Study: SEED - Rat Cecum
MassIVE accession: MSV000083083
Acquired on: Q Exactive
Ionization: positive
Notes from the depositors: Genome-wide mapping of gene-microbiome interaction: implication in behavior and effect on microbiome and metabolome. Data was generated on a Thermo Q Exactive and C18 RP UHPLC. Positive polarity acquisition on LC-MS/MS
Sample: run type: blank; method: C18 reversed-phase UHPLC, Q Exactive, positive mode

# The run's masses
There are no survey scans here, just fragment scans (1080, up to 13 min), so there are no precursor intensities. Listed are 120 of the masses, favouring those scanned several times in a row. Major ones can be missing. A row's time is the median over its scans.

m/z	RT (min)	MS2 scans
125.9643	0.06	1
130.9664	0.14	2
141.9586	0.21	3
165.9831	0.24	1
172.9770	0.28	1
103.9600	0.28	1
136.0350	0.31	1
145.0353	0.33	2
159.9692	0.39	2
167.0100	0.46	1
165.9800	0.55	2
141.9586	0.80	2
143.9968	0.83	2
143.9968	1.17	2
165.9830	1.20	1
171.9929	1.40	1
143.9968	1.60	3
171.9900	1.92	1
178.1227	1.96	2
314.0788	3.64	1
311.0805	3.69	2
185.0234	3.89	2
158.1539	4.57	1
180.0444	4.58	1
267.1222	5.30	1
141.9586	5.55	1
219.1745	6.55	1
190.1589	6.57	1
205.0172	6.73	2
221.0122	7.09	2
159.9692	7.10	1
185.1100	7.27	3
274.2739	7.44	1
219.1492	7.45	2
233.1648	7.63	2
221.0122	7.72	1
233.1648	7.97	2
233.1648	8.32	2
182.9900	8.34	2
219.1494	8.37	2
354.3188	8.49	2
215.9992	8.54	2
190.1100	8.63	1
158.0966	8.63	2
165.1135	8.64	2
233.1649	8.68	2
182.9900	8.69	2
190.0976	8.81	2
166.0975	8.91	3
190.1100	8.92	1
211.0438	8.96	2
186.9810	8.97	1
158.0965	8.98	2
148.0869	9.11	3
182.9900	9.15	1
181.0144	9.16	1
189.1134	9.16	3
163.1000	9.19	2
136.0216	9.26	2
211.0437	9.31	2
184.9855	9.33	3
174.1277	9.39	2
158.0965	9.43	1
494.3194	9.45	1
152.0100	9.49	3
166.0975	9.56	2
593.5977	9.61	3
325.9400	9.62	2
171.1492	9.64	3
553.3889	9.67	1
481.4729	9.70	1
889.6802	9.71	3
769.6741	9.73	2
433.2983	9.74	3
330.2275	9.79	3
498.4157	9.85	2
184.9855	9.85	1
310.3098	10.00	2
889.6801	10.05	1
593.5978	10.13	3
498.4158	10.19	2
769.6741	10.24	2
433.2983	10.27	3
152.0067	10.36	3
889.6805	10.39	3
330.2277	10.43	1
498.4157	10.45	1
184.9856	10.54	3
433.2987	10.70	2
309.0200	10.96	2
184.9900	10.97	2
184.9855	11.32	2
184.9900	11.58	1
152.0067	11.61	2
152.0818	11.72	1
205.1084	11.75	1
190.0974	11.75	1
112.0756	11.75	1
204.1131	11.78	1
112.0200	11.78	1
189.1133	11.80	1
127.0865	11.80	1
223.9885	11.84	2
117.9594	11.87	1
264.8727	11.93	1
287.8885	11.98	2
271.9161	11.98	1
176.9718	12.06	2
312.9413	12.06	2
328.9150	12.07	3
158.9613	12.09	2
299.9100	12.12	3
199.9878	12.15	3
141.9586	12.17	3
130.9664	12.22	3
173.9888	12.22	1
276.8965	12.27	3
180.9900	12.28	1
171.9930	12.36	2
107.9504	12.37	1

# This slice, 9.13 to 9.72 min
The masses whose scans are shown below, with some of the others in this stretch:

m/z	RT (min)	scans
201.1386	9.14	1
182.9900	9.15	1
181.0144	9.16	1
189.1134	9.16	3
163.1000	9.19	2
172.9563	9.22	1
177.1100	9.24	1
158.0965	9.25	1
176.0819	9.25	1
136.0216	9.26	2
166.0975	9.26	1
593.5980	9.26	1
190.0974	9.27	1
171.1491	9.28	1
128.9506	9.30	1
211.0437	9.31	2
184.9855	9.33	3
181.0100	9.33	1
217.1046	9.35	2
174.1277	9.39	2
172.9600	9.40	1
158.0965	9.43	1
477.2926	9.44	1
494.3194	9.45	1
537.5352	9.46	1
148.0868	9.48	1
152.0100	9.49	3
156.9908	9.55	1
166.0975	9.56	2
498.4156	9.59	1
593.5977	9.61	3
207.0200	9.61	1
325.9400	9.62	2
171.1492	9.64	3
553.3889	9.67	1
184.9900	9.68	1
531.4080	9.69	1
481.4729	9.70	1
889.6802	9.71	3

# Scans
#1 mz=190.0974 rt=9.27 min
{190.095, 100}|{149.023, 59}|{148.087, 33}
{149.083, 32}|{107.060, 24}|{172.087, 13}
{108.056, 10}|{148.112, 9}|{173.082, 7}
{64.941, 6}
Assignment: Neutral losses: H2O to 172.087, C2H2O to 148.087. Formula: undetermined. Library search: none.

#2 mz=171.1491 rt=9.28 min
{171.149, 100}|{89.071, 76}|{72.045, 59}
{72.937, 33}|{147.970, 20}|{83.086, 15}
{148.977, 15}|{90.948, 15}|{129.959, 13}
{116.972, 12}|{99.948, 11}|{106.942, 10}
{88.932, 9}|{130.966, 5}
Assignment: Tentative composition C9H19N2O+. This spectrum alone may not be enough to confirm it. (p = 0.68).
Possible structures for C9H18N2O [M+H]+ (probability): 3-Cyclohexyl-1,1-dimethylurea, CN(C)C(=O)NC1CCCCC1: 0.37; not listed: 0.63
Fragment ions: 171.149 C9H19N2O+ precursor; 89.071 C3H9N2O+ (C6H10 lost); 83.086 C6H11+ (C3H8N2O lost); 72.045 C3H6NO+ (C6H13N lost)

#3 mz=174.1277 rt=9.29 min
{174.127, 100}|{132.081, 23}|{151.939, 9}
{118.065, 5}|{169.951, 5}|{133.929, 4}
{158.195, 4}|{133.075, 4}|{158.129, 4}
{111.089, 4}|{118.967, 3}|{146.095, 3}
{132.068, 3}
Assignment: Ion C12H16N+, likely [M+H]+ of C12H15N; structure open.

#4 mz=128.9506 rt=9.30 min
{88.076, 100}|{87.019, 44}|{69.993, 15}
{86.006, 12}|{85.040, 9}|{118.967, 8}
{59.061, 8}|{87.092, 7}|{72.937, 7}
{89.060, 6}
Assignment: Likely inorganic or metal-containing ion. A better scan would help confirm this. (p = 0.78)

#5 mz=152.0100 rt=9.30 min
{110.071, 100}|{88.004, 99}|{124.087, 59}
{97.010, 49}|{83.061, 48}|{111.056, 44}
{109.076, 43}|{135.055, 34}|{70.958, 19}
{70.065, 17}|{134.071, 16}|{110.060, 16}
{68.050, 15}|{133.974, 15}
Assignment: Formula: undetermined. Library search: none.

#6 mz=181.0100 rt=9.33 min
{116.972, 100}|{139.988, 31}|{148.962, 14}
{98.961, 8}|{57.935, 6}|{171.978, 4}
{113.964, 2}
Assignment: Likely inorganic or metal-containing ion. (p = 0.80)

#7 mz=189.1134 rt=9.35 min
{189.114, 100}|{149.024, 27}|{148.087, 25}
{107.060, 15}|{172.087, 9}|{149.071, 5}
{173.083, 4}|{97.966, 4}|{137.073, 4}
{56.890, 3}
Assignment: Ion formula C10H13N4+; adduct and structure open. (p = 1.00).
Fragment ions: 189.114 C10H13N4+ precursor; 173.083 C9H9N4+ (CH4 lost); 172.087 C10H10N3+ (NH3 lost); 148.087 C8H10N3+ (C2H3N lost); 107.060 C6H7N2+ (C4H6N2 lost)

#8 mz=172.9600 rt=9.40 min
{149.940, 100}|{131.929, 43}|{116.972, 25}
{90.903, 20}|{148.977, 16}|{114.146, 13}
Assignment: Likely inorganic or metal-containing ion. (p = 0.80)

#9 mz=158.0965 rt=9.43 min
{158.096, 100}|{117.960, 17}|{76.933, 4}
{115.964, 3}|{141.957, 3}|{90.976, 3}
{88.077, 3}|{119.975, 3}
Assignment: Likely inorganic or metal-containing ion. A better scan would help confirm this. (p = 0.78)

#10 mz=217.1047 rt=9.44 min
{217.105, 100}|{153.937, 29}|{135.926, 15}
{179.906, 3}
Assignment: Likely inorganic or metal-containing ion. A better scan would help confirm this. (p = 0.78)

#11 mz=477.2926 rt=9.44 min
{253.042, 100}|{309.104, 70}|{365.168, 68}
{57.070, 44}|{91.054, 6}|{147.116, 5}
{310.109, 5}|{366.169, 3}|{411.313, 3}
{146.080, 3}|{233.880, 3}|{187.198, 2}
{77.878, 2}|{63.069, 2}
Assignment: Tentative composition C28H43FO3P+. (p = 0.62).
Possible structures for C28H42FO3P [M+H]+ (probability): CC(C)(C)c1ccc(OP(=O)(F)Oc2ccc(C(C)(C)C)cc2C(C)(C)C)c(C(C)(C)C)c1: 0.49; not listed: 0.51
Fragment ions: 365.168 C20H27FO3P+; 309.104 C16H19FO3P+; 253.042 C12H11FO3P+; 147.116 C11H15+; 91.054 C7H7+; 57.070 C4H9+

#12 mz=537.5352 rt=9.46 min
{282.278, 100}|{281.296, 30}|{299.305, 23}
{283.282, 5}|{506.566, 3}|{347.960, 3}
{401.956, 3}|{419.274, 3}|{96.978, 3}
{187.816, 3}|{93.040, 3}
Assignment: Tentatively N-[2-(hexadecanoylamino)ethyl]hexadecanamide, CCCCCCCCCCCCCCCC(=O)NCCNC(=O)CCCCCCCCCCCCCCC or a related isomer (C34H68N2O2, [M+H]+). (p = 0.67). Likely class: Fatty Acyls.
Fragment ions: 299.305 C18H39N2O+; 282.278 C18H36NO+; 281.296 C18H37N2+

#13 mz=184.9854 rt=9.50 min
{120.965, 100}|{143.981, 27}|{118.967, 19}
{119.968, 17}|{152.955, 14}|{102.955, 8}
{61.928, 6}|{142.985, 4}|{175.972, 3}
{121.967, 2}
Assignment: Likely inorganic or metal-containing ion. (p = 0.80)

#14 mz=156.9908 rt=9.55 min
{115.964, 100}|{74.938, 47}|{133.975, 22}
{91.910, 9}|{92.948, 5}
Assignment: Likely inorganic or metal-containing ion. (p = 0.80)

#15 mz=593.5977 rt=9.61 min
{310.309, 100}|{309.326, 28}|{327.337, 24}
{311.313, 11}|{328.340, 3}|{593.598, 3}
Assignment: [M+H]+ of C38H76N2O2; probably CCCCCCCCCCCCCCCCCC(=O)NCCNC(=O)CCCCCCCCCCCCCCCCC or a near isomer. (p = 0.75). Likely class: Fatty Acyls.
Fragment ions: 593.598 C38H77N2O2+ precursor; 327.337 C20H43N2O+; 310.309 C20H40NO+; 309.326 C20H41N2+

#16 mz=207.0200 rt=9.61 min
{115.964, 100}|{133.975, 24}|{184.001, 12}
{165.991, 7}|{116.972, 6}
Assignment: Likely inorganic or metal-containing ion. A better scan would help confirm this. (p = 0.78)

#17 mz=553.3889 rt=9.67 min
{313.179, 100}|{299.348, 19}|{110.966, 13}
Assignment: [M+Na]+ of C30H58O5S; probably CCCCCCCCCCCCOC(=O)CCSCCC(=O)OCCCCCCC(O)CCCCC or a near isomer. (p = 0.81). Likely class: Carboxylic acids and derivatives. Another ion of the same compound would help confirm this.
Fragment ions: 313.179 C15H30NaO3S+

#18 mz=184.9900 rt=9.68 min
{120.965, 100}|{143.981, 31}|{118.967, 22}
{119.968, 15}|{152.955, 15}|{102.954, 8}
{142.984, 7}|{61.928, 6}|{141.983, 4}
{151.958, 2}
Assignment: Likely inorganic or metal-containing ion. (p = 0.80)

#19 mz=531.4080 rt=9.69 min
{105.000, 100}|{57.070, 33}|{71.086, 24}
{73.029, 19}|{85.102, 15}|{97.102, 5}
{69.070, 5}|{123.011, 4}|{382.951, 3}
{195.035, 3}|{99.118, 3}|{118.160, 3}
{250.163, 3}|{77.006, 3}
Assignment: Appears at about the same time as scan 17, and the two masses fit one molecule, C30H58O5S, as [M+Na]+ there and [M+H]+ here. [M+H]+ of C30H58O5S; probably CCCCCCCCCCCCOC(=O)CCSCCC(=O)OCCCCCCC(O)CCCCC or a near isomer. (p = 0.85). Likely class: Carboxylic acids and derivatives.
Fragment ions: 123.011 C3H7O3S+; 105.000 C3H5O2S+; 97.102 C7H13+; 85.102 C6H13+; 73.029 C3H5O2+; 71.086 C5H11+; 69.070 C5H9+; 57.070 C4H9+

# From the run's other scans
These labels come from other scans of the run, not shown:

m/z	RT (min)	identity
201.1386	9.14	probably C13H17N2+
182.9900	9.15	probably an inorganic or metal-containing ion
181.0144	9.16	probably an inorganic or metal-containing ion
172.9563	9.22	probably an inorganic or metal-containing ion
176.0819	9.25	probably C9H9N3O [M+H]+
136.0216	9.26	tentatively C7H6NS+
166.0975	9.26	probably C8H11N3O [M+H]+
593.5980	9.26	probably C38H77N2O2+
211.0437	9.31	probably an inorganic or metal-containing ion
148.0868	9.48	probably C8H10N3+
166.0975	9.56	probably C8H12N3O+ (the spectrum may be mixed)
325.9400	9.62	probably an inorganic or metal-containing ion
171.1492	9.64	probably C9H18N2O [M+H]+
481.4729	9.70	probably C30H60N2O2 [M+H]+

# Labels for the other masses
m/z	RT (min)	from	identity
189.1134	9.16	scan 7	C10H13N4+
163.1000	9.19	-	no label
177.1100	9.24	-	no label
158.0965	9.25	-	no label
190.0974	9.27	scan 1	no label
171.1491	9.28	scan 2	tentatively C9H19N2O+
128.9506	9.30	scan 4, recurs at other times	probably an inorganic or metal-containing ion (perhaps background, or a peak's tail)
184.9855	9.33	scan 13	probably an inorganic or metal-containing ion
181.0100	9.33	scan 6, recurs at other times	probably an inorganic or metal-containing ion (perhaps background, or a peak's tail)
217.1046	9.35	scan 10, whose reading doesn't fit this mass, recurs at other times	no label (perhaps background, or a peak's tail)
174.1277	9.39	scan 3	probably C12H15N [M+H]+
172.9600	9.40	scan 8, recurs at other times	probably an inorganic or metal-containing ion (perhaps background, or a peak's tail)
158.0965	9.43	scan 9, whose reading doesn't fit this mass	no label
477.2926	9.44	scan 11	tentatively C28H43FO3P+
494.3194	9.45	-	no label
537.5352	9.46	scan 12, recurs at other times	tentatively N-[2-(hexadecanoylamino)ethyl]hexadecanamide or an isomer, C34H68N2O2 [M+H]+, usually a lab contaminant (perhaps background, or a peak's tail)
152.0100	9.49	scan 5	no label
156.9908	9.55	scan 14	probably an inorganic or metal-containing ion
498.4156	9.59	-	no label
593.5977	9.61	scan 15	likely CCCCCCCCCCCCCCCCCC(=O)NCCNC(=O)CCCCCCCCCCCCCCCCC or an isomer, C38H76N2O2 [M+H]+, usually a lab contaminant
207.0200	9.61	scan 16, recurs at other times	probably an inorganic or metal-containing ion (perhaps background, or a peak's tail)
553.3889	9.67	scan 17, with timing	probably [M+Na]+ of the molecule that gives 531.4080 (likely CCCCCCCCCCCCOC(=O)CCSCCC(=O)OCCCCCCC(O)CCCCC or an isomer), usually a lab contaminant
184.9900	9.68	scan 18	probably an inorganic or metal-containing ion
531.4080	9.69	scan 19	likely CCCCCCCCCCCCOC(=O)CCSCCC(=O)OCCCCCCC(O)CCCCC or an isomer, C30H58O5S [M+H]+, usually a lab contaminant
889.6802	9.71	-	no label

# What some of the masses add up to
- At 9.69 min, 2 masses probably come from one molecule, likely CCCCCCCCCCCCOC(=O)CCSCCC(=O)OCCCCCCC(O)CCCCC or an isomer (C30H58O5S), usually a lab contaminant: 531.4080 [M+H]+ and 553.3889 [M+Na]+.